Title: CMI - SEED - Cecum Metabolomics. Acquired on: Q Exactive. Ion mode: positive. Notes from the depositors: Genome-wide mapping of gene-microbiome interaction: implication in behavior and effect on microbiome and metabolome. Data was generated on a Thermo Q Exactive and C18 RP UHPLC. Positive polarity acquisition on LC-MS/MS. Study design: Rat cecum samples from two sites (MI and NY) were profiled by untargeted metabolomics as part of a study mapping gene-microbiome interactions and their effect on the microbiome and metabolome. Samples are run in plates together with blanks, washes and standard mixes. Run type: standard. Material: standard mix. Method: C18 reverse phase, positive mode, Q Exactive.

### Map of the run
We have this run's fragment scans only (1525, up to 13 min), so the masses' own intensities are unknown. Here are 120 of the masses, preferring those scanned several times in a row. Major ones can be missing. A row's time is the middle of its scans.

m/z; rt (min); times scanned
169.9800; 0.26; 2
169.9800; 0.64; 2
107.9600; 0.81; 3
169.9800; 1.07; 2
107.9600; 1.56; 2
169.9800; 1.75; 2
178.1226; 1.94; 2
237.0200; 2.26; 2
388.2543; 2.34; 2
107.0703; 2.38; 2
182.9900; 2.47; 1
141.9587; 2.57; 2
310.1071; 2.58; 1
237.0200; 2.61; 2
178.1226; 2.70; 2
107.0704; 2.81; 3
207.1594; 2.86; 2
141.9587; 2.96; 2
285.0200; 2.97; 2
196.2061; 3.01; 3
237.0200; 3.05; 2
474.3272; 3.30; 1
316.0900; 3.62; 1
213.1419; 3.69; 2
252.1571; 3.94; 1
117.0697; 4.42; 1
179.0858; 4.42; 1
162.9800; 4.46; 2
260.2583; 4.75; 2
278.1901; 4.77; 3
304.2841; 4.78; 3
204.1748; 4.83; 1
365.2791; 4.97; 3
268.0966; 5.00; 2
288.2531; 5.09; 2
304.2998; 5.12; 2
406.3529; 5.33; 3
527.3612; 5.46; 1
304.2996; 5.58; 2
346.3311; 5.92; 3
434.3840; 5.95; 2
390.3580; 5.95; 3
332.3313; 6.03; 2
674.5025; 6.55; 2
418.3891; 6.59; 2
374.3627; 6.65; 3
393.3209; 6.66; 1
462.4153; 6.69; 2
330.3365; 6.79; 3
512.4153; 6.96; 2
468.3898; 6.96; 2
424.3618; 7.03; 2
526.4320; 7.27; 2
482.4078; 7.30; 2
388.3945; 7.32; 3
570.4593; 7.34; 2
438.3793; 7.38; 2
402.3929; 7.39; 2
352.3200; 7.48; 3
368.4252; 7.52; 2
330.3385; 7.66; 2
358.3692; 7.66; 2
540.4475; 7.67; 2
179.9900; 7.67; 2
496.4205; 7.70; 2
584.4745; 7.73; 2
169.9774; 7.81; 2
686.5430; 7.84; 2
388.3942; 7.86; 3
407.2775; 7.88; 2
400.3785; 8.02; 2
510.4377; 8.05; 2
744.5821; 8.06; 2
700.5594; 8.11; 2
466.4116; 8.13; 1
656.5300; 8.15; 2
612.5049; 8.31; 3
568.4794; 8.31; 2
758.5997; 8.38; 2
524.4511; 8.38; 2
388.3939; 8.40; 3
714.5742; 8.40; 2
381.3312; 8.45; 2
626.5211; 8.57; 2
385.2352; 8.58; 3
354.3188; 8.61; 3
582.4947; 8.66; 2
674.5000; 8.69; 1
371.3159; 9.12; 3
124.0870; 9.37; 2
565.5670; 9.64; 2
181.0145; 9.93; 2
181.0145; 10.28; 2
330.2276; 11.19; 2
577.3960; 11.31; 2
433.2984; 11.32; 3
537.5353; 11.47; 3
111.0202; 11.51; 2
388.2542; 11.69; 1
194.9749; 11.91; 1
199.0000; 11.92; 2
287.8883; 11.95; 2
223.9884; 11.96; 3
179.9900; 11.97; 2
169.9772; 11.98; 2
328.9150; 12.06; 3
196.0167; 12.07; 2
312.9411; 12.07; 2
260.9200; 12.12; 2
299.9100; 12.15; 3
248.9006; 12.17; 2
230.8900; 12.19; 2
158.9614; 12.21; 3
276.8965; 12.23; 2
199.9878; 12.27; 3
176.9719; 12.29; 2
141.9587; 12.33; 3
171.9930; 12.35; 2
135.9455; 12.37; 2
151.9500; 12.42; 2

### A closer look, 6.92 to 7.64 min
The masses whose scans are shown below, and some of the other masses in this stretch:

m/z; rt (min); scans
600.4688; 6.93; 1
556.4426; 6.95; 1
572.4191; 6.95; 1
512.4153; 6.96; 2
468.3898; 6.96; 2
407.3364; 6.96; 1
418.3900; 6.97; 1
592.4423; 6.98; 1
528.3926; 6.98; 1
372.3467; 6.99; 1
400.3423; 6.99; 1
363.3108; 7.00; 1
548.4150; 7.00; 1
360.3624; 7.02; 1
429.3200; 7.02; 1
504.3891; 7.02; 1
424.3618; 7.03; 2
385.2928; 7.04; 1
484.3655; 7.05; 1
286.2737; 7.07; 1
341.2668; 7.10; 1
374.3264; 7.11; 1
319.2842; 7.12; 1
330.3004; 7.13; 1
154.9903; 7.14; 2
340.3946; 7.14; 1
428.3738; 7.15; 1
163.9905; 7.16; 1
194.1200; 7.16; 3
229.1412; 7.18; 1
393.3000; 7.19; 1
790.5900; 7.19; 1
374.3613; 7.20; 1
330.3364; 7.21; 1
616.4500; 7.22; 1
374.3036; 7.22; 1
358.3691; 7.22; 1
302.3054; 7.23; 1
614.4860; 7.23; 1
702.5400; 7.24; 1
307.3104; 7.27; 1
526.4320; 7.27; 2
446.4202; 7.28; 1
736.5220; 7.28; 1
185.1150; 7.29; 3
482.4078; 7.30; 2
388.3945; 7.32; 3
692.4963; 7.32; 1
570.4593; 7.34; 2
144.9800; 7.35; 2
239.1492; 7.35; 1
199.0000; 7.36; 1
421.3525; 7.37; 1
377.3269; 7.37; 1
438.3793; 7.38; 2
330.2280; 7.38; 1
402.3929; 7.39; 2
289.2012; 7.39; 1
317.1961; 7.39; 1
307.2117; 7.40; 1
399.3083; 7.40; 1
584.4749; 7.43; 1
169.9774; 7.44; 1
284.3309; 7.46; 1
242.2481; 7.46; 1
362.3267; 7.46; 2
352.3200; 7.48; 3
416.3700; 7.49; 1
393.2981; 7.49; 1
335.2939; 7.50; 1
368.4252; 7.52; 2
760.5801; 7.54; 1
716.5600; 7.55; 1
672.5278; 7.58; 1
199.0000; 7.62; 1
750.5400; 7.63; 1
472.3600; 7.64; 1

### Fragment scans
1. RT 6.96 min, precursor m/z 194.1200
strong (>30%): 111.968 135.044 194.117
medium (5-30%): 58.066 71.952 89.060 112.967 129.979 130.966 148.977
Assigned product ions: 135.044 C8H7O2+, 58.066 C3H8N+. C11H16NO2+; most likely C11H15NO2 as [M+H]+. No structure assigned.

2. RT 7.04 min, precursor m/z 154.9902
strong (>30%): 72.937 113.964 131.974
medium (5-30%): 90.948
Reads as inorganic or metal-containing ion.

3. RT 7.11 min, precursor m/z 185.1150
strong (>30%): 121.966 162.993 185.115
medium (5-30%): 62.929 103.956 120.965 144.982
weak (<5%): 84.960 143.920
Reads as inorganic or metal-containing ion.

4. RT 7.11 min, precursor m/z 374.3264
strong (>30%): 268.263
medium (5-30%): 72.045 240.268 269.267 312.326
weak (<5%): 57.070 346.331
Assigned ions: 268.263 C17H34NO+, 72.045 C3H6NO+. Composition C21H44NO4+; not identified further.

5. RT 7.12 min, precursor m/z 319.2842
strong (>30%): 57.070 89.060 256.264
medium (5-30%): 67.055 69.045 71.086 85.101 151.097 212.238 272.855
Assigned ions: 151.097 C6H15O4+, 85.101 C6H13+, 71.086 C5H11+, 67.055 C5H7+, 57.070 C4H9+. Tentatively Triethylene Glycol Monododecyl Ether, CCCCCCCCCCCCOCCOCCOCCO or a related isomer (C18H38O4, [M+H]+). Class: Organooxygen compounds.
Candidates for C18H38O4 [M+H]+, with the chance of each: Triethylene Glycol Monododecyl Ether, CCCCCCCCCCCCOCCOCCOCCO (0.38); 2-[2-[2-(5-methylundecoxy)ethoxy]ethoxy]ethanol, CCCCCCC(C)CCCCOCCOCCOCCO (0.08); 2-[2-[2-(2-methylundecoxy)ethoxy]ethoxy]ethanol, CCCCCCCCCC(C)COCCOCCOCCO (0.04); 2-[2-[2-(3-methylundecoxy)ethoxy]ethoxy]ethanol, CCCCCCCCC(C)CCOCCOCCOCCO (0.03); 2-[2-[2-(10-methylundecoxy)ethoxy]ethoxy]ethanol, CC(C)CCCCCCCCCOCCOCCOCCO (0.03); not listed (0.44)

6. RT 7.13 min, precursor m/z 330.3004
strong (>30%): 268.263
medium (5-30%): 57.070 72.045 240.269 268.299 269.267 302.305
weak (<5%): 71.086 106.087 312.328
Peaks explained: 302.305 C18H40NO2+, 268.299 C18H38N+, 268.263 C17H34NO+, 240.269 C16H34N+, 72.045 C3H6NO+, 57.070 C4H9+. Composition C19H40NO3+; not identified further.

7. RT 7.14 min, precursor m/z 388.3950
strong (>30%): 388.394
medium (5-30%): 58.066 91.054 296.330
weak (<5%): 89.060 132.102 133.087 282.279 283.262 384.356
Small ions: 132.102 C6H14NO2+, 91.054 C7H7+, 89.060 C4H9O2+, 58.066 C3H8N+. Commonly read as 91.054 (benzyl or tropylium), though other structures fit.

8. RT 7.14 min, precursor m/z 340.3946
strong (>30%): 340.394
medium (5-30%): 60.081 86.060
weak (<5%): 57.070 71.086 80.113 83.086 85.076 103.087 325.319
Small ions: 103.087 C4H11N2O+, 86.060 C4H8NO+, 85.076 C4H9N2+, 60.081 C3H10N+, 57.070 C4H9+.

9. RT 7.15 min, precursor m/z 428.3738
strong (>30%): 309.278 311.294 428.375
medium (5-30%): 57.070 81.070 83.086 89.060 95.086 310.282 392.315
Fragments: 311.294 C20H39O2+, 309.278 C20H37O2+, 81.070 C6H9+, 57.070 C4H9+. Precursor ion composition C25H50NO4+; no structure assigned.

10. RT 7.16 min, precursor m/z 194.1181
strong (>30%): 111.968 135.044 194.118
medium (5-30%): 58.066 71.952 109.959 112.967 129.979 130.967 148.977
Fragments: 135.044 C8H7O2+, 58.066 C3H8N+. C11H16NO2+; most likely C11H16NO2 as [M]+. No structure assigned.

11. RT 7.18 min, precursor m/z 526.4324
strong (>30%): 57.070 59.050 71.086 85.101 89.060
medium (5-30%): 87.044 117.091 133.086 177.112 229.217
Assigned ions: 85.101 C6H13+, 71.086 C5H11+, 59.050 C3H7O+, 57.070 C4H9+. C27H60NO8+; most likely C27H56O8 as [M+NH4]+. No structure assigned. Class: Organooxygen compounds.
Candidates for C27H56O8 [M+NH4]+, with the chance of each: CCCCCCCCCCOCC(C)OCC(C)OCC(C)OCCOCCOCCOCCO (in silico) (0.18); not listed (0.82)

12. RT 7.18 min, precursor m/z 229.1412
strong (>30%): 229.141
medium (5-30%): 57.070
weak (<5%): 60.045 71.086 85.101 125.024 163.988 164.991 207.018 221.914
Ion formula probably C10H22NaO4+. This spectrum alone may not be enough to confirm it.

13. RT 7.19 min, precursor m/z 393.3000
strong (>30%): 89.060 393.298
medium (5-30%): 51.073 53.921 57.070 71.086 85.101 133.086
C24H41O4+; most likely C24H40O4 as [M+H]+. No structure assigned. This scan alone may not settle the call.
Candidates for C24H40O4 [M+H]+, with the chance of each: O=C(O)CCCCCCCCCCCCCCCCCc1cc(O)cc(O)c1 (in silico) (0.05); Dihydromerulinic acid A, CCCCCCCCCCCCCCCCCc1cc(O)cc(O)c1C(=O)O (0.05); 18-(2,6-dihydroxyphenyl)octadecanoic acid, O=C(O)CCCCCCCCCCCCCCCCCc1c(O)cccc1O (0.03); not listed (0.87)

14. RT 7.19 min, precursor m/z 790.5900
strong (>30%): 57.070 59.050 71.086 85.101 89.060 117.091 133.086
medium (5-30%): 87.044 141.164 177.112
Fragments: 89.060 C4H9O2+, 59.050 C3H7O+. C39H84NO14+; most likely C39H80O14 as [M+NH4]+. No structure assigned.
Candidates for C39H80O14 [M+NH4]+, with the chance of each: CCCCCCCCCCOCC(C)OCC(C)OCC(C)OCCOCCOCCOCCOCCOCCOCCOCCOCCOCCO (in silico) (0.15); CCCCCCCCCCCCCOCCOCCOCCOCCOCCOCCOCCOCCOCCOCCOCCOCCOCCO (0.03); not listed (0.82)

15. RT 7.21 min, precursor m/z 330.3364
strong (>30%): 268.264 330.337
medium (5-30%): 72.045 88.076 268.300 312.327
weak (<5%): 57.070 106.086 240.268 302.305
Assigned product ions: 268.300 C18H38N+, 268.264 C17H34NO+. Composition C20H44NO2+; not identified further.
Candidates for C20H40O2 [M+NH4]+, with the chance of each: eicosanoate, CCCCCCCCCCCCCCCCCCCC(=O)O (0.19); not listed (0.81)

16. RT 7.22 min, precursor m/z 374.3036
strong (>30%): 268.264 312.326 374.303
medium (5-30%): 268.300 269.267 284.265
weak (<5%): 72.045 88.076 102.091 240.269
Small ions: 102.091 C5H12NO+, 88.076 C4H10NO+, 72.045 C3H6NO+.

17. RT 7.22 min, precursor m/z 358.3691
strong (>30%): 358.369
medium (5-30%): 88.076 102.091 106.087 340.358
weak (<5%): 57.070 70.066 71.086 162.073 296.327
Peaks explained: 340.358 C22H46NO+, 106.087 C4H12NO2+, 88.076 C4H10NO+. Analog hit: Lauryldiethanolamine | CCCCCCCCCCCCN(CCO)CCO | [M+H]+ | delta +84.0939 | +C6H12. Ion C22H48NO2+, neutral C22H47NO2. Likely change: C6H12 more (longer chain). The formula is firmer than the structure.

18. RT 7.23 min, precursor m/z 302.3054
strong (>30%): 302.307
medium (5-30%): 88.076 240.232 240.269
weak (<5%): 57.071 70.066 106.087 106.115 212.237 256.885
Peaks explained: 240.269 C16H34N+, 240.232 C15H30NO+. Composition C18H40NO2+; not identified further.

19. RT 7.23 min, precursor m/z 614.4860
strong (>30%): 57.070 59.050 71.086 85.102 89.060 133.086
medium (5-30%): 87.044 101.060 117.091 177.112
Assigned ions: 133.086 C6H13O3+, 89.060 C4H9O2+, 71.086 C5H11+, 59.050 C3H7O+. Tentatively CCCCCCCCCCCCCOCCOCCOCCOCCOCCOCCOCCOCCOCCO or a related isomer (C31H64O10, [M+NH4]+). Class: Organooxygen compounds.
Candidates for C31H64O10 [M+NH4]+, with the chance of each: CCCCCCCCCCCCCOCCOCCOCCOCCOCCOCCOCCOCCOCCO (0.09); CCCCCCCCCCOCC(C)OCC(C)OCC(C)OCCOCCOCCOCCOCCOCCO (0.07); CCCCCCCOCC(C)OCC(C)OCC(C)OCC(C)OCC(C)OCC(C)OCCOCCOCCO (in silico) (0.05); not listed (0.79)

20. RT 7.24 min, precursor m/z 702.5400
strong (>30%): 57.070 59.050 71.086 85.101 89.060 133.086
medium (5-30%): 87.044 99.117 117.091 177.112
Small ions: 133.086 C6H13O3+, 89.060 C4H9O2+, 85.101 C6H13+, 71.086 C5H11+, 59.050 C3H7O+. Commonly read as 133.086 (polyethylene glycol unit), 89.060 (polyethylene glycol unit), though other structures fit.

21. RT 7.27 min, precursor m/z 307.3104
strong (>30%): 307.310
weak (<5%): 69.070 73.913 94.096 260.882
Ion formula probably C20H39N2+.

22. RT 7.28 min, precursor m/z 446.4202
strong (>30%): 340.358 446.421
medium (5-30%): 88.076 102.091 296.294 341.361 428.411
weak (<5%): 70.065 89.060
Assigned product ions: 340.358 C22H46NO+, 102.091 C5H12NO+, 88.076 C4H10NO+. C26H56NO4+; most likely C26H55NO4 as [M+H]+. No structure assigned.
Candidates for C26H55NO4 [M+H]+, with the chance of each: CCCCCCCCCCCCCCCCCCN(CCO)CCOCCOCCO (in silico) (0.16); not listed (0.84)

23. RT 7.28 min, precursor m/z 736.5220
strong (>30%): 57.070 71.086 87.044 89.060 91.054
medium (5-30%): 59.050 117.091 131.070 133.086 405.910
Ranked ion formulas (unconfirmed): C38H74NO12+, score 0.11. Small ions: 91.054 C7H7+, 89.060 C4H9O2+, 87.044 C4H7O2+, 71.086 C5H11+, 57.070 C4H9+. Commonly read as 91.054 (benzyl or tropylium), 89.060 (polyethylene glycol unit), though other structures fit.

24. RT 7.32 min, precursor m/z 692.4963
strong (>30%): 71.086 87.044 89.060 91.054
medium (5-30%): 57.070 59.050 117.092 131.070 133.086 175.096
Small ions: 91.054 C7H7+, 89.060 C4H9O2+, 87.044 C4H7O2+, 71.086 C5H11+, 57.070 C4H9+. Commonly read as 91.054 (benzyl or tropylium), 89.060 (polyethylene glycol unit), though other structures fit.

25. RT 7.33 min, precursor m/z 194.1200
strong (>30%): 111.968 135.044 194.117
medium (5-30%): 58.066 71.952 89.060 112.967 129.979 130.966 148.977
C11H16NO2+; most likely C11H15NO2 as [M+H]+. No structure assigned.

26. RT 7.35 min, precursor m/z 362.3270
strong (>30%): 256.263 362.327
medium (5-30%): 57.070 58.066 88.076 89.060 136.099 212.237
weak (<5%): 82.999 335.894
Fragments: 256.263 C16H34NO+, 212.237 C14H30N+, 57.070 C4H9+. C20H44NO4+; most likely C20H43NO4 as [M+H]+. No structure assigned.

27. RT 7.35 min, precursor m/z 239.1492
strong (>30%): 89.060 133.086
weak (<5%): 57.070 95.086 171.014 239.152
Fragment formulas: 133.086 C6H13O3+, 89.060 C4H9O2+. [M+H]+ of C10H22O6; probably pentaethylene glycol, OCCOCCOCCOCCOCCO or a near isomer. Class: Organooxygen compounds.
Candidates for C10H22O6 [M+H]+, with the chance of each: pentaethylene glycol, OCCOCCOCCOCCOCCO (0.44); not listed (0.56)

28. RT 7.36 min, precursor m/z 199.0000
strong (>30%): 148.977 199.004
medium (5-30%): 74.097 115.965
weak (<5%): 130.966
Reads as inorganic or metal-containing ion.

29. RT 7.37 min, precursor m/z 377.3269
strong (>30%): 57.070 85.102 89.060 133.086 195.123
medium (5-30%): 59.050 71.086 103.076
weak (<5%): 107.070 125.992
Peaks explained: 195.123 C8H19O5+, 85.102 C6H13+, 57.070 C4H9+. Tentatively 2-[2-[2-(2-tridecoxyethoxy)ethoxy]ethoxy]ethanol, CCCCCCCCCCCCCOCCOCCOCCOCCO or a related isomer (C21H44O5, [M+H]+). Class: Organooxygen compounds.

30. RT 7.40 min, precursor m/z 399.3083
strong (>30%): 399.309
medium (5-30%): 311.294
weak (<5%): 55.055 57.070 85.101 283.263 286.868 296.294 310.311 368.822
Comes out with scan 29, and together they fit one molecule, C21H44O5, as [M+H]+ there and [M+Na]+ here. Tentatively 2-[2-[2-(2-tridecoxyethoxy)ethoxy]ethoxy]ethanol, CCCCCCCCCCCCCOCCOCCOCCOCCO or a related isomer (C21H44O5, [M+Na]+). Class: Organooxygen compounds. Another ion of the same compound would help confirm this.

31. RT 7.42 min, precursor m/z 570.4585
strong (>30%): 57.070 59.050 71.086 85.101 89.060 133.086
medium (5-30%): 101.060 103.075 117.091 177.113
Peaks explained: 133.086 C6H13O3+, 89.060 C4H9O2+. Tentatively CCCCCCCCCCCCCOCCOCCOCCOCCOCCOCCOCCOCCO or a related isomer (C29H60O9, [M+NH4]+). Class: Organooxygen compounds.

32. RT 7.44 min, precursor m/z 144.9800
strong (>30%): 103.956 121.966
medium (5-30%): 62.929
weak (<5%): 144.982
Reads as inorganic or metal-containing ion. This scan alone may not settle the call.

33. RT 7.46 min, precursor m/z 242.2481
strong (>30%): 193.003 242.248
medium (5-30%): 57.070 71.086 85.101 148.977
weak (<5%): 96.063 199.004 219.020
Ion formula probably C15H32NO+.

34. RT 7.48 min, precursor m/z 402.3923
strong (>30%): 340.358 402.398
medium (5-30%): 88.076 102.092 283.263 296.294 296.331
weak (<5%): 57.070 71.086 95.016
Small ions: 102.092 C5H12NO+, 88.076 C4H10NO+, 71.086 C5H11+, 57.070 C4H9+.

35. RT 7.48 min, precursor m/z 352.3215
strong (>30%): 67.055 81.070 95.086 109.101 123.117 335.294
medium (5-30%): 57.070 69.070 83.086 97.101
Fragments: 335.294 C22H39O2+, 123.117 C9H15+, 109.101 C8H13+, 95.086 C7H11+, 81.070 C6H9+, 67.055 C5H7+. Tentatively the lipid FA 22:3 (C22H38O2, [M+NH4]+).

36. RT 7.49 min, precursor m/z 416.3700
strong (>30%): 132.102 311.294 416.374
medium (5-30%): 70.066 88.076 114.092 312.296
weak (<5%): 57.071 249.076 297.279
Small ions: 132.102 C6H14NO2+, 114.092 C6H12NO+, 88.076 C4H10NO+, 70.066 C4H8N+.

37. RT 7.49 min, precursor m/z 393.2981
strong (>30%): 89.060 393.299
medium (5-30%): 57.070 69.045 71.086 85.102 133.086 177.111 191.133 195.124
Small ions: 133.086 C6H13O3+, 89.060 C4H9O2+, 85.102 C6H13+, 69.045 C3H5N2+, 57.070 C4H9+. Commonly read as 133.086 (polyethylene glycol unit), 89.060 (polyethylene glycol unit), though other structures fit.

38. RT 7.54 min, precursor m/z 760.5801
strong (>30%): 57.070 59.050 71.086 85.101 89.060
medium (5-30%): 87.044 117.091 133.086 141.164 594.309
Fragments: 117.091 C6H13O2+, 89.060 C4H9O2+, 85.101 C6H13+, 71.086 C5H11+, 59.050 C3H7O+, 57.070 C4H9+. C38H82NO13+; most likely C38H78O13 as [M+NH4]+. No structure assigned.
Candidates for C38H78O13 [M+NH4]+, with the chance of each: CCCCCCCCCCOCC(C)OCC(C)OCC(C)OCC(C)OCCOCCOCCOCCOCCOCCOCCOCCO (in silico) (0.21); not listed (0.79)

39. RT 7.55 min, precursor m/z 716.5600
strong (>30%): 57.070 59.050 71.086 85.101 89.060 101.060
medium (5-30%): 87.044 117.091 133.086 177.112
Small ions: 89.060 C4H9O2+, 85.101 C6H13+, 71.086 C5H11+, 59.050 C3H7O+, 57.070 C4H9+. Commonly read as 89.060 (polyethylene glycol unit), though other structures fit.

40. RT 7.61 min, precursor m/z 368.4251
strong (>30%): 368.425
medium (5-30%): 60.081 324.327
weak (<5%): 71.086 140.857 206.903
Assigned ions: 71.086 C5H11+, 60.081 C3H10N+. Ion formula probably C25H54N+.

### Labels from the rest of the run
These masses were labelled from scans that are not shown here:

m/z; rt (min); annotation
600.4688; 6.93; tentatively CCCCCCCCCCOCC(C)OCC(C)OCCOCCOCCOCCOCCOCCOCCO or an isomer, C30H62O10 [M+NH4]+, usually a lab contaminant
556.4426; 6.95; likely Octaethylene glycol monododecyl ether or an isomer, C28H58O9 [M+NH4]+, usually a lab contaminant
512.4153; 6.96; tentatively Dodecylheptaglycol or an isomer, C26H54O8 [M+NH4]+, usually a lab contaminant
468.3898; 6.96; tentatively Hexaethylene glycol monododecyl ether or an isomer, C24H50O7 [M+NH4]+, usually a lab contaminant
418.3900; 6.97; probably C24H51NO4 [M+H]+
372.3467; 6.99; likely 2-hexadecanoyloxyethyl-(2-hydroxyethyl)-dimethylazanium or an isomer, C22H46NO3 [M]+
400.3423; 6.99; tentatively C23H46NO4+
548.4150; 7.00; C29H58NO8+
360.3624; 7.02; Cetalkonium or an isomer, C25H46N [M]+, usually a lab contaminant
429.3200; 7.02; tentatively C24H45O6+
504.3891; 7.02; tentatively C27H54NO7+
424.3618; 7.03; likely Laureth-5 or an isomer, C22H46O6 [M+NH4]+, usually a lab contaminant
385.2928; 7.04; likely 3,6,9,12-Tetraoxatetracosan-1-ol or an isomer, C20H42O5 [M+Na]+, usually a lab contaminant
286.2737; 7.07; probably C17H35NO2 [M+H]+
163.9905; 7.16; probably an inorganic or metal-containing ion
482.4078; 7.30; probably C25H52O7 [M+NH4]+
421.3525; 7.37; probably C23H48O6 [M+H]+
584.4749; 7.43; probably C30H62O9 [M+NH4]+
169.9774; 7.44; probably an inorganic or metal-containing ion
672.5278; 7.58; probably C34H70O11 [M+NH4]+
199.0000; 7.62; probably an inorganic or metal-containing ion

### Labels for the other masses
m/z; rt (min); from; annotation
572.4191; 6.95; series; likely a PEG-type polymer or detergent, one of a series 44.026 Da apart in neutral mass
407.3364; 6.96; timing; probably [M+H]+ of the molecule that gives 424.3618 (likely Laureth-5 or an isomer), usually a lab contaminant
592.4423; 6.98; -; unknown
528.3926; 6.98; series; likely a PEG-type polymer or detergent, one of a series 44.026 Da apart in neutral mass
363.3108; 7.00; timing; probably [M+H]+ of the molecule that gives 385.2928 (likely 3,6,9,12-Tetraoxatetracosan-1-ol or an isomer), usually a lab contaminant
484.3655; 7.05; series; likely a PEG-type polymer or detergent, one of a series 44.026 Da apart in neutral mass
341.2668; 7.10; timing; probably [M+Na]+ of the molecule that gives 319.2842 (tentatively Triethylene Glycol Monododecyl Ether or an isomer), usually a lab contaminant
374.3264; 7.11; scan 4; C21H44NO4+
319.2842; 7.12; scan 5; tentatively Triethylene Glycol Monododecyl Ether or an isomer, C18H38O4 [M+H]+, usually a lab contaminant
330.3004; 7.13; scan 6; C19H40NO3+
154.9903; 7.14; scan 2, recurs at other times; probably an inorganic or metal-containing ion (perhaps background, or a peak's tail)
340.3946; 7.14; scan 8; unknown
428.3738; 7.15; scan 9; C25H50NO4+
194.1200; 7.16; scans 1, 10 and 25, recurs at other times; probably C11H15NO2 [M+H]+ (perhaps background, or a peak's tail)
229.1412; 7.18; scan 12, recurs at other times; tentatively C10H22NaO4+ (perhaps background, or a peak's tail)
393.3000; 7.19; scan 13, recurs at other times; probably C24H40O4 [M+H]+ (perhaps background, or a peak's tail)
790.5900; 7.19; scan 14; probably C39H80O14 [M+NH4]+
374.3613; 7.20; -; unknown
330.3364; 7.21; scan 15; C20H44NO2+
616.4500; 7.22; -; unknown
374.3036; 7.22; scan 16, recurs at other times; unknown (perhaps background, or a peak's tail)
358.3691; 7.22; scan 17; probably C22H47NO2 [M+H]+
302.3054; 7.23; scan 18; C18H40NO2+
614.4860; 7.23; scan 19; tentatively CCCCCCCCCCCCCOCCOCCOCCOCCOCCOCCOCCOCCOCCO or an isomer, C31H64O10 [M+NH4]+, usually a lab contaminant
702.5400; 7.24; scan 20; unknown
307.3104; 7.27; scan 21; tentatively C20H39N2+
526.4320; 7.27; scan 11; probably C27H56O8 [M+NH4]+
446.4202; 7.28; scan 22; probably C26H55NO4 [M+H]+
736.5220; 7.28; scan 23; unknown
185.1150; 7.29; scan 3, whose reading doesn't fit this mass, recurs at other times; unknown (perhaps background, or a peak's tail)
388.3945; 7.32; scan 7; unknown
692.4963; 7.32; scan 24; unknown
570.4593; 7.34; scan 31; tentatively CCCCCCCCCCCCCOCCOCCOCCOCCOCCOCCOCCOCCO or an isomer, C29H60O9 [M+NH4]+, usually a lab contaminant
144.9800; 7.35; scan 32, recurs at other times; probably an inorganic or metal-containing ion (perhaps background, or a peak's tail)
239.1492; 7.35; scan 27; likely pentaethylene glycol or an isomer, C10H22O6 [M+H]+, usually a lab contaminant
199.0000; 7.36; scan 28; probably an inorganic or metal-containing ion
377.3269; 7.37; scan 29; tentatively 2-[2-[2-(2-tridecoxyethoxy)ethoxy]ethoxy]ethanol or an isomer, C21H44O5 [M+H]+, usually a lab contaminant
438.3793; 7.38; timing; probably [M+NH4]+ of the molecule that gives 421.3525 (C23H48O6)
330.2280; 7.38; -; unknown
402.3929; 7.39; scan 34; unknown
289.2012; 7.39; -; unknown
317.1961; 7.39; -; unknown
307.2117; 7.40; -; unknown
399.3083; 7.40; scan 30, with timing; probably [M+Na]+ of the molecule that gives 377.3269 (C21H44O5), usually a lab contaminant
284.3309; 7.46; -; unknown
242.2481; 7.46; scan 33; tentatively C15H32NO+
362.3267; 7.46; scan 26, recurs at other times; probably C20H43NO4 [M+H]+ (perhaps background, or a peak's tail)
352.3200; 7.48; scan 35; tentatively FA 22:3, C22H38O2 [M+NH4]+
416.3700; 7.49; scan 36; unknown
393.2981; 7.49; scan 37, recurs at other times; unknown (perhaps background, or a peak's tail)
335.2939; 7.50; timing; probably [M+H]+ of the molecule that gives 352.3200 (tentatively FA 22:3)
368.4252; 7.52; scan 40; tentatively C25H54N+
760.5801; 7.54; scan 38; probably C38H78O13 [M+NH4]+
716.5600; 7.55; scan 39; unknown
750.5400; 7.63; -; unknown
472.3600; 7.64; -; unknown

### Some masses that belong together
- At 7.03 min, 2 masses probably come from one molecule, likely Laureth-5 or an isomer (C22H46O6), usually a lab contaminant: 424.3618 [M+NH4]+ and 407.3364 [M+H]+.
- At 7.04 min, 2 masses probably come from one molecule, likely 3,6,9,12-Tetraoxatetracosan-1-ol or an isomer (C20H42O5), usually a lab contaminant: 385.2928 [M+Na]+ and 363.3108 [M+H]+.
- At 7.12 min, 2 masses probably come from one molecule, tentatively Triethylene Glycol Monododecyl Ether or an isomer (C18H38O4), usually a lab contaminant: 319.2842 [M+H]+ and 341.2668 [M+Na]+.
- At 7.37 min, 2 masses probably come from one molecule, C23H48O6: 421.3525 [M+H]+ and 438.3793 [M+NH4]+.
- At 7.37 min, 2 masses probably come from one molecule, tentatively 2-[2-[2-(2-tridecoxyethoxy)ethoxy]ethoxy]ethanol or an isomer (C21H44O5), usually a lab contaminant: 377.3269 [M+H]+ and 399.3083 [M+Na]+.
- At 7.48 min, 2 masses probably come from one molecule, tentatively FA 22:3 (C22H38O2): 352.3200 [M+NH4]+ and 335.2939 [M+H]+.